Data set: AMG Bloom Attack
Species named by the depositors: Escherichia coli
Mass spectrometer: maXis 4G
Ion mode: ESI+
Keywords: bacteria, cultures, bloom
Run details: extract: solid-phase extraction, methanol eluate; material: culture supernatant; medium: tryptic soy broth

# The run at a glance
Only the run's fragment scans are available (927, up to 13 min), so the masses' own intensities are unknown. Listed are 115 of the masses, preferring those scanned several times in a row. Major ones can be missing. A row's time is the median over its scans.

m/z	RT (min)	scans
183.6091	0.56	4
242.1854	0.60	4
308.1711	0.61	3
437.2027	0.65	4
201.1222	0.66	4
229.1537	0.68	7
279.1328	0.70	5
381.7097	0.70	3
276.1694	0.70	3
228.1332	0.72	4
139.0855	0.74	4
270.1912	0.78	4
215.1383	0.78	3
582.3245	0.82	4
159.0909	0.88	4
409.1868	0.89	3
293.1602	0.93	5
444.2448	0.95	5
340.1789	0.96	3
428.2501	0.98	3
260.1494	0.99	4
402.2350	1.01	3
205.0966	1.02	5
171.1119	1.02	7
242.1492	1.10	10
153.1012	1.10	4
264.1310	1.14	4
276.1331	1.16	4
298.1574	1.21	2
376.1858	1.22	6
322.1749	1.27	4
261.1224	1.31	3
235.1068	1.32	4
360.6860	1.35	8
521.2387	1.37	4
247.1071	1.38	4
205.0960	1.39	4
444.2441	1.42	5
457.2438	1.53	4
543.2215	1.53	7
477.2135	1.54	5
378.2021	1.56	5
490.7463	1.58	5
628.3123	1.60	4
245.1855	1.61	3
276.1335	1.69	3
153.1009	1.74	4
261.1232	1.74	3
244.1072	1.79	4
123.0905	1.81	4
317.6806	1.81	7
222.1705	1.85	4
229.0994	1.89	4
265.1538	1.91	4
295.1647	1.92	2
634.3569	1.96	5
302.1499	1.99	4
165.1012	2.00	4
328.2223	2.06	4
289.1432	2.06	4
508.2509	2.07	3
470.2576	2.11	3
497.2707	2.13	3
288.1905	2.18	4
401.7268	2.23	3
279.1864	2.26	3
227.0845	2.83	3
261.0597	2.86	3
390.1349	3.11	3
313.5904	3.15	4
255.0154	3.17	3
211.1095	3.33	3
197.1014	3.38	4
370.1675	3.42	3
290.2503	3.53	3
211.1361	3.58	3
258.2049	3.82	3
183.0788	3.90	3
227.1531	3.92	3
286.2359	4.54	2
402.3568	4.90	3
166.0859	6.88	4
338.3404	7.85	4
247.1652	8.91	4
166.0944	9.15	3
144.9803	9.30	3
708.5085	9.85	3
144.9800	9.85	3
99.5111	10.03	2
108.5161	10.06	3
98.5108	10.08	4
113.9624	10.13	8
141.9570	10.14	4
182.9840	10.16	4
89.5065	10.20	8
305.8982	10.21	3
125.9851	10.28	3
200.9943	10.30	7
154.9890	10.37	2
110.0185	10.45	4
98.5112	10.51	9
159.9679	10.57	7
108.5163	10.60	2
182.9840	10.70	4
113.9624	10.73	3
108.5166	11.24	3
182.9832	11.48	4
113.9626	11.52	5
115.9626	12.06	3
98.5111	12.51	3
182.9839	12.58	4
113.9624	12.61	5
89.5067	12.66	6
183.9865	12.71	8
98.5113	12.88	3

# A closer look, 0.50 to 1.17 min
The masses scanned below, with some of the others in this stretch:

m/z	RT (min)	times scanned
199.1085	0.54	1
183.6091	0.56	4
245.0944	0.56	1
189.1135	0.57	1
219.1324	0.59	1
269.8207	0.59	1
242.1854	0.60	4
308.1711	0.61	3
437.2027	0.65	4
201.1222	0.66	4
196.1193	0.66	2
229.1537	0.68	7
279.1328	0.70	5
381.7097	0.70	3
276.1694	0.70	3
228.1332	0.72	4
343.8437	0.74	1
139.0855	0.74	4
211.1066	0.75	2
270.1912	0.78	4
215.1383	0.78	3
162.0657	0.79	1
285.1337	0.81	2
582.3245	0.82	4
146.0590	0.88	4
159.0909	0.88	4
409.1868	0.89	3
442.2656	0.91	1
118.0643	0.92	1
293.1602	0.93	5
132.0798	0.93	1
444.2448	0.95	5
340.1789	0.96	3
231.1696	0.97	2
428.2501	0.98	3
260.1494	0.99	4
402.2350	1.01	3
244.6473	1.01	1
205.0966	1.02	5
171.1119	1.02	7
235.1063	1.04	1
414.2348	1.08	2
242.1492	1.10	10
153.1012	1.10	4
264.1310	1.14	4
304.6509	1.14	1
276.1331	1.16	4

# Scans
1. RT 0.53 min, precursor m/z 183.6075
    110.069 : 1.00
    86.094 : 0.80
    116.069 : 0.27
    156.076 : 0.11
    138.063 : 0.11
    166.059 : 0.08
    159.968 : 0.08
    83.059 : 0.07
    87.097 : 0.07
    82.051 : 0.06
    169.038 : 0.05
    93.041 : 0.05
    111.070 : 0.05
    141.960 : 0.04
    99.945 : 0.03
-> Unassigned.

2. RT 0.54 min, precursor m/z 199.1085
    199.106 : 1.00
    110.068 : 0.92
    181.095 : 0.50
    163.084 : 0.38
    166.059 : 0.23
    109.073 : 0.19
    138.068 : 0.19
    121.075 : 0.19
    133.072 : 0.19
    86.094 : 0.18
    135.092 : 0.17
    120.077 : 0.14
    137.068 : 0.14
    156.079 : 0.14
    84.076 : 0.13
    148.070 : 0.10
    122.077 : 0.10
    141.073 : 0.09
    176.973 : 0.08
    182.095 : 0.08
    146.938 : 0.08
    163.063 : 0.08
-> The ion is C9H15N2O3+. A better scan would help confirm this.

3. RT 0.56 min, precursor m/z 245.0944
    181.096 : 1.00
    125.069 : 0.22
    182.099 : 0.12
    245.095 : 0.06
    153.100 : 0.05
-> Tentatively Cyclo(L-Pro-OMet), C[S+]([O-])CCC1NC(=O)C2CCCN2C1=O or a related isomer (C10H16N2O3S, [M+H]+). Likely class: Carboxylic acids and derivatives.
Fragment ions:
  m/z 125.069 C6H9N2O+
  m/z 153.100 C8H13N2O+ loss of C2H4O2S
  m/z 181.096 C9H13N2O2+ loss of CH4OS
  m/z 245.095 C10H17N2O3S+ (precursor)

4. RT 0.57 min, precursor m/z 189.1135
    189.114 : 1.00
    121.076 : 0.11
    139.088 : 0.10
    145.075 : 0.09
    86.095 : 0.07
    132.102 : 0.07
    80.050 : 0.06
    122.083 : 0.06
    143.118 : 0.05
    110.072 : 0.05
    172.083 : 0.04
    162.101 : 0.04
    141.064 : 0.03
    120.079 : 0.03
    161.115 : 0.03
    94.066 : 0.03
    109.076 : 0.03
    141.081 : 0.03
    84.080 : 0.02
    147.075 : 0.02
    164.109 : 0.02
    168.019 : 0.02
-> Ion C10H13N4+, likely [M+H]+ of C10H12N4; structure open.

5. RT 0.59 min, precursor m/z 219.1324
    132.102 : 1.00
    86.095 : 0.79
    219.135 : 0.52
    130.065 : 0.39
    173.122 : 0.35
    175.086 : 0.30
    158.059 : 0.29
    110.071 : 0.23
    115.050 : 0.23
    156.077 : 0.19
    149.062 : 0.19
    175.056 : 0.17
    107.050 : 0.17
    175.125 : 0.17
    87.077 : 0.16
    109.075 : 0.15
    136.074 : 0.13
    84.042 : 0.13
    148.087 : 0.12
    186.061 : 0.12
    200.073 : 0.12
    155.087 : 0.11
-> Low-mass fragments fit 132.102 C6H14NO2+, 86.095 C5H12N+.

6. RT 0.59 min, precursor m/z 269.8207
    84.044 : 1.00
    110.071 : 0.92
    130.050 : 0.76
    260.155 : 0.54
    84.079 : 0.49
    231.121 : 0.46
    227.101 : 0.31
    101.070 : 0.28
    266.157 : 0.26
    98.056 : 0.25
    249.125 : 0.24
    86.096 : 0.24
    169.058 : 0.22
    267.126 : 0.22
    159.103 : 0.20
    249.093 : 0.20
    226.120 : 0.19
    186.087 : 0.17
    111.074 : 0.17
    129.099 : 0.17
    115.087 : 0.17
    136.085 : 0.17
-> No annotation.

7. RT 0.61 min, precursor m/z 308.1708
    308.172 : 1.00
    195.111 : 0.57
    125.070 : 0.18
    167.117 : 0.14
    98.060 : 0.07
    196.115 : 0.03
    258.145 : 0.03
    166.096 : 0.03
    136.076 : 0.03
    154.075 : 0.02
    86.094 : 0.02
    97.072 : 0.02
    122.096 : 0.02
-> Ion C14H22N5O3+, likely [M+H]+ of C14H21N5O3; structure open.
Fragment ions:
  m/z 98.060 C5H8NO+
  m/z 125.070 C6H9N2O+
  m/z 136.076 C8H10NO+
  m/z 166.096 C8H12N3O+
  m/z 167.117 C9H15N2O+
  m/z 195.111 C10H15N2O2+
  m/z 308.172 C14H22N5O3+ (precursor)

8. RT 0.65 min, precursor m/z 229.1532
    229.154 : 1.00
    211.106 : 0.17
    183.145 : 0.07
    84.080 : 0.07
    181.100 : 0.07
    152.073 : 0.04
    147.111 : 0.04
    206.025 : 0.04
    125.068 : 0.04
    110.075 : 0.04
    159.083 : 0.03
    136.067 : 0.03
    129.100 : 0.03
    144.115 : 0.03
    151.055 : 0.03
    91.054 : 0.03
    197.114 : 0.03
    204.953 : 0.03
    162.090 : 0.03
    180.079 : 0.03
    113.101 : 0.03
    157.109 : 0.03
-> The ion is C11H21N2O3+. A better scan would help confirm this.

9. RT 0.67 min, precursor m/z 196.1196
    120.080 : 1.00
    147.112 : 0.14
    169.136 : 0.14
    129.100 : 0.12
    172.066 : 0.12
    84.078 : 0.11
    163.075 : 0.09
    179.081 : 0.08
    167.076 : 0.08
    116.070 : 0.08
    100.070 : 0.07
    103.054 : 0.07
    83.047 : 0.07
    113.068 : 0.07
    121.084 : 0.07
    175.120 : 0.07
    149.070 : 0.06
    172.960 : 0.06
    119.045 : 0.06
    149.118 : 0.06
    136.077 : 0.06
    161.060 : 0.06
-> Not annotated.

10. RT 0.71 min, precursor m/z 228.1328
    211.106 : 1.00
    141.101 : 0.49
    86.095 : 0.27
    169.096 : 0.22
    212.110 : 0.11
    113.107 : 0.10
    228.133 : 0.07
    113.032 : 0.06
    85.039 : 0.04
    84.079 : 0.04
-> Ion C10H18N3O3+, likely [M+H]+ of C10H17N3O3; structure open. Likely class: Carboxylic acids and derivatives.
Fragment ions:
  m/z 85.039 C3H5N2O+
  m/z 86.095 C5H12N+
  m/z 113.107 C6H13N2+
  m/z 141.101 C7H13N2O+ loss of C3H5NO2
  m/z 169.096 C8H13N2O2+ loss of C2H5NO
  m/z 211.106 C10H15N2O3+ loss of NH3
  m/z 228.133 C10H18N3O3+ (precursor)
Candidates for C10H17N3O3 [M+H]+, with the chance of each:
  Cordycedipeptide A, CCC(C)C1NC(=O)C(CC(N)=O)NC1=O: 39%
  CC(C)CC1NC(=O)C(CC(N)=O)NC1=O: 20%
  none of these: 41%

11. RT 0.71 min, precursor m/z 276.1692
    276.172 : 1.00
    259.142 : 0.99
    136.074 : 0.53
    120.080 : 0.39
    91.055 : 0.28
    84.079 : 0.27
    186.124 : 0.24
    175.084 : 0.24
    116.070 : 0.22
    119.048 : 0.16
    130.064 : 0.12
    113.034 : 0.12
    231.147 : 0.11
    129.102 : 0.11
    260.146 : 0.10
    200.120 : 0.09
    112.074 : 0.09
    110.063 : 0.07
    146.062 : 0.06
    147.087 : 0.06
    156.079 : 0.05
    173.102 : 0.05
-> Precursor loses NH3 to 259.142, CH3NO to 231.147. Tentative formulas, best first: C15H22N3O2+, score 0.81. Top candidate: [M+H]+ of C15H21N3O2. Under C15H22N3O2+: peaks explained: 259.142 C15H19N2O2+, 231.147 C14H19N2O+, 186.124 C8H16N3O2+, 175.084 C10H11N2O+, 156.079 C11H10N+, 136.074 C8H10NO+, 130.064 C9H8N+, 129.102 C6H13N2O+, 120.080 C8H10N+, 119.048 C8H7O+, 116.070 C5H10NO2+, 113.034 C4H5N2O2+, 112.074 C6H10NO+, 91.055 C7H7+, 84.079 C5H10N+.

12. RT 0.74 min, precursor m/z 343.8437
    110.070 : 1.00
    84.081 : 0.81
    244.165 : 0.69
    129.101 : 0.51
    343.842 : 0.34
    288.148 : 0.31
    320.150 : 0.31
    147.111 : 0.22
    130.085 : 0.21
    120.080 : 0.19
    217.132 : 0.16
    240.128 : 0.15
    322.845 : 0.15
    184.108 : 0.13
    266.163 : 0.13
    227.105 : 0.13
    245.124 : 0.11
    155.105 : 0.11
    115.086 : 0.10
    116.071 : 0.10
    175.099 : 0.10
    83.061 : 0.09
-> Low-mass fragments fit 116.071 C5H10NO2+, 115.086 C5H11N2O+, 84.081 C5H10N+, 83.061 C4H7N2+.

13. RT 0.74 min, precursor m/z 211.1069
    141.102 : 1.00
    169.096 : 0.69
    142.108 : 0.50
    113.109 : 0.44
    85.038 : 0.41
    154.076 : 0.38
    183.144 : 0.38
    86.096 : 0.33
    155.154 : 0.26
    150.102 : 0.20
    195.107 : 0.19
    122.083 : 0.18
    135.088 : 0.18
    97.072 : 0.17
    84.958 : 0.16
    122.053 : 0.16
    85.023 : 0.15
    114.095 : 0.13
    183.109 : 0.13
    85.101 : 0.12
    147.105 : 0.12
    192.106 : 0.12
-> Appears at about the same time as scan 10, and together they fit one molecule, C10H17N3O3, as [M+H]+ there and [M+H-NH3]+ here. That would make the ion C10H15N2O3+.

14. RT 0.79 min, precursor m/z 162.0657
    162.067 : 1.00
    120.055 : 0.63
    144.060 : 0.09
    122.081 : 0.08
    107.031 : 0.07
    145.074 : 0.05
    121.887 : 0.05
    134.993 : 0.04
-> Tentative formulas, best first: C8H8N3O+, score 0.43.

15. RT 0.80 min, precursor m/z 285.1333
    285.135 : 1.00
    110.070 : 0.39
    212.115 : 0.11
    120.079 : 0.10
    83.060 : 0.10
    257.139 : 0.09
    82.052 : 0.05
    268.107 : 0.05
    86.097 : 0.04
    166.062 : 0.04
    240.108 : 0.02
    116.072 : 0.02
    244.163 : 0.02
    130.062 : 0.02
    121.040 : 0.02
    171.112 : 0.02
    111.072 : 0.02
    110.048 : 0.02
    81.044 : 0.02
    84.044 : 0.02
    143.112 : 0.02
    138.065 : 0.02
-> Tentatively CYCLO(-HIS-PHE), O=C1NC(Cc2cnc[nH]2)C(=O)NC1Cc1ccccc1 or a related isomer (C15H16N4O2, [M+H]+). Likely class: Carboxylic acids and derivatives.
Fragment ions:
  m/z 81.044 C4H5N2+
  m/z 83.060 C4H7N2+
  m/z 84.044 C4H6NO+
  m/z 86.097 C5H12N+
  m/z 110.070 C5H8N3+
  m/z 120.079 C8H10N+
  m/z 121.040 C6H5N2O+
  m/z 166.062 C12H8N+
  m/z 212.115 C13H14N3+ loss of C2H3NO2
  m/z 257.139 C14H17N4O+ loss of CO
  m/z 268.107 C15H14N3O2+ loss of NH3
  m/z 285.135 C15H17N4O2+ (precursor)

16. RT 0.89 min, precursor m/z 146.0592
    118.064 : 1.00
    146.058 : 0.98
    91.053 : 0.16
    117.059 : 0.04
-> The ion is C9H8NO+. A better scan would help confirm this.
Fragment ions:
  m/z 91.053 C7H7+ loss of C2HNO
  m/z 118.064 C8H8N+ loss of CO
  m/z 146.058 C9H8NO+ (precursor)

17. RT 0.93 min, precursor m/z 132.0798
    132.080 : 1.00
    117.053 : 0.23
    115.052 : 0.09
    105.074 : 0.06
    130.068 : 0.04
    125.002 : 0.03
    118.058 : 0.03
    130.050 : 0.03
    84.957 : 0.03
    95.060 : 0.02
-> The ion is C9H10N+. A better scan would help confirm this.

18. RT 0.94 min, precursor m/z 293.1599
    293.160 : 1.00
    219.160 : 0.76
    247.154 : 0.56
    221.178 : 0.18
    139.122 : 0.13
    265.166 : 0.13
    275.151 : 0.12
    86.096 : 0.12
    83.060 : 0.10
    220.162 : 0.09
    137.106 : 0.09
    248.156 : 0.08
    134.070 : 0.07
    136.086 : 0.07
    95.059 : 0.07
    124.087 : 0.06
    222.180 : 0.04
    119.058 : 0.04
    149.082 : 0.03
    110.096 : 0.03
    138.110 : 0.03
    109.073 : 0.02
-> The ion is C14H21N4O3+.

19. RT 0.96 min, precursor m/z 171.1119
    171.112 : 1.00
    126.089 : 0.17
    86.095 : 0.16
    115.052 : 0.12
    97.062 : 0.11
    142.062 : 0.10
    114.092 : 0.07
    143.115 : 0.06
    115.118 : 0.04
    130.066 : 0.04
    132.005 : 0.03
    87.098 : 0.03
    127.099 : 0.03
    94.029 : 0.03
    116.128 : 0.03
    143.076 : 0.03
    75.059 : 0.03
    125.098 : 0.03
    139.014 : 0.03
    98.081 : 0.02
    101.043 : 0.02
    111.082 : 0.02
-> The ion is C8H15N2O2+. A better scan would help confirm this.

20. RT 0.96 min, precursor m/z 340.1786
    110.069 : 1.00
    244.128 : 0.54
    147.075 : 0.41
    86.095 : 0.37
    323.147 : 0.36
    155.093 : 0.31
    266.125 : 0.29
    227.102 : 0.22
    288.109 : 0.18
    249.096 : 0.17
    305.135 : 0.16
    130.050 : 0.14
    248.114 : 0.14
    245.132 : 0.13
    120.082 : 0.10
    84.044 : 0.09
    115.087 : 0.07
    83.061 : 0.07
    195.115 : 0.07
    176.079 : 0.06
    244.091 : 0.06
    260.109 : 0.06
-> Tentatively Alogliptin, Cn1c(=O)cc(N2CCCC(N)C2)n(Cc2ccccc2C#N)c1=O or a related isomer (C18H21N5O2, [M+H]+). A better scan would help confirm this.
Fragment ions:
  m/z 83.061 C4H7N2+
  m/z 84.044 C4H6NO+
  m/z 86.095 C5H12N+
  m/z 110.069 C5H8N3+
  m/z 115.087 C5H11N2O+
  m/z 176.079 C9H10N3O+
  m/z 195.115 C15H15+
  m/z 266.125 C16H16N3O+ loss of C2H6N2O
  m/z 305.135 C18H17N4O+ loss of H2O + NH3
  m/z 323.147 C18H19N4O2+ loss of NH3
Candidates for C18H21N5O2 [M+H]+, with the chance of each:
  Alogliptin, Cn1c(=O)cc(N2CCCC(N)C2)n(Cc2ccccc2C#N)c1=O: 39%
  none of these: 61%

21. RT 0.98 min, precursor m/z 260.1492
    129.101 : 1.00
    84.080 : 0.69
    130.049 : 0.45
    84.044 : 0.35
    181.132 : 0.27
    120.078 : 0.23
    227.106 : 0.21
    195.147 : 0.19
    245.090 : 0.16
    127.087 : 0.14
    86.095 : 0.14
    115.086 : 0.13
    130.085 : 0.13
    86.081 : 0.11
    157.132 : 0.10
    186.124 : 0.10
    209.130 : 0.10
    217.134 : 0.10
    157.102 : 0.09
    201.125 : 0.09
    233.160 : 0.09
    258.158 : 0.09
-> Ion formula probably C12H22NO5+. The call may need more than this one scan.

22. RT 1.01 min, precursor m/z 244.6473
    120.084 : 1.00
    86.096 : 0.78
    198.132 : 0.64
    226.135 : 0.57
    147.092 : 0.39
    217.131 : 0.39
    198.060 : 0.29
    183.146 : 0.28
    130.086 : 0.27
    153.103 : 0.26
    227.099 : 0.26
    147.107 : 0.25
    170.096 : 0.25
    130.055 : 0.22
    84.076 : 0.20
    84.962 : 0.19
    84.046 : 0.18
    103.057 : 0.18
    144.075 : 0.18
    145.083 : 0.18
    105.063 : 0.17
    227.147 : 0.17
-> Unknown.

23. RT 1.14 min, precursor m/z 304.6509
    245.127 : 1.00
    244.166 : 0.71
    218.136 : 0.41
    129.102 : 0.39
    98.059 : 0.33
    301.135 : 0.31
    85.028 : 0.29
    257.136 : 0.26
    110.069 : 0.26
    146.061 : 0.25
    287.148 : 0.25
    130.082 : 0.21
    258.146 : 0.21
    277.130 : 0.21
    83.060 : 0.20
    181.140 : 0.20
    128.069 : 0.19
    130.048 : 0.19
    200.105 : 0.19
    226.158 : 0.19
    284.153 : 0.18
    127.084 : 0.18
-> Low-mass fragments fit 85.028 C4H5O2+, 83.060 C4H7N2+.

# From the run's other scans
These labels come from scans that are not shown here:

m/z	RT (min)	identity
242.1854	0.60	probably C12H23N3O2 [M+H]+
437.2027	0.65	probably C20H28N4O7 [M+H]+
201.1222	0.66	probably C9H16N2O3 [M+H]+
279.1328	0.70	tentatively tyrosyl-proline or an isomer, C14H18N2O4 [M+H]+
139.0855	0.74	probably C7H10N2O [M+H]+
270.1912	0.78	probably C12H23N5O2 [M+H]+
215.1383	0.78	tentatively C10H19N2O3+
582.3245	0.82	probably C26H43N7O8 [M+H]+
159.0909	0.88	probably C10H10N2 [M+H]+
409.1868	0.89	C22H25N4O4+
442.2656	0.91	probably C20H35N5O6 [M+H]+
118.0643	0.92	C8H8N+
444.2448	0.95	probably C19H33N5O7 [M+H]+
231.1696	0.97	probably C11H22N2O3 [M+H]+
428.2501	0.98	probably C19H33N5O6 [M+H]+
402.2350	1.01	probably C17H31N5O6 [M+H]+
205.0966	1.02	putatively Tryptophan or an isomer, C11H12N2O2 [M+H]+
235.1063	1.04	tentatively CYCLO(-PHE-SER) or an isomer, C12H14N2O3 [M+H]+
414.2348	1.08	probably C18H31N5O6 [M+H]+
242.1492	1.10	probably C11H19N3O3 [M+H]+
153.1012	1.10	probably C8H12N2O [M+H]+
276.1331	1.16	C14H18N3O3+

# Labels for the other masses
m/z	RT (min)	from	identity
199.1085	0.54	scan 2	probably C9H15N2O3+
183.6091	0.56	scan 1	unlabelled
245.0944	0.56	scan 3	tentatively Cyclo(L-Pro-OMet) or an isomer, C10H16N2O3S [M+H]+
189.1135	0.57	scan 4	probably C10H12N4 [M+H]+
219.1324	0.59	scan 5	unlabelled
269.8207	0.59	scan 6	unlabelled
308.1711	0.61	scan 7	probably C14H21N5O3 [M+H]+
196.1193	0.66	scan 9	unlabelled
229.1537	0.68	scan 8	probably C11H21N2O3+
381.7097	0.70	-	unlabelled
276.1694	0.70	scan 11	unlabelled
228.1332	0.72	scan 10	probably C10H17N3O3 [M+H]+
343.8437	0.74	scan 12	unlabelled
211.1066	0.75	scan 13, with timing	probably [M+H-NH3]+ of the molecule that gives 228.1332 (C10H17N3O3)
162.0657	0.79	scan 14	unlabelled
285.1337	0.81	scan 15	tentatively CYCLO(-HIS-PHE) or an isomer, C15H16N4O2 [M+H]+
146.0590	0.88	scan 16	probably C9H8NO+
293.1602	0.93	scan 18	probably C14H21N4O3+
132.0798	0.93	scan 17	probably C9H10N+
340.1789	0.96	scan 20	tentatively Alogliptin or an isomer, C18H21N5O2 [M+H]+
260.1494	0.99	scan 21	tentatively C12H22NO5+
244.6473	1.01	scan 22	unlabelled
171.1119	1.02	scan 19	probably C8H15N2O2+
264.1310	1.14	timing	probably [M+Na]+ of the molecule that gives 242.1492 (C11H19N3O3)
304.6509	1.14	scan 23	unlabelled

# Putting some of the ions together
- At 0.72 min, 2 masses probably come from one molecule, C10H17N3O3: 228.1332 [M+H]+ and 211.1066 [M+H-NH3]+.
- At 1.10 min, 2 masses probably come from one molecule, C11H19N3O3: 242.1492 [M+H]+ and 264.1310 [M+Na]+.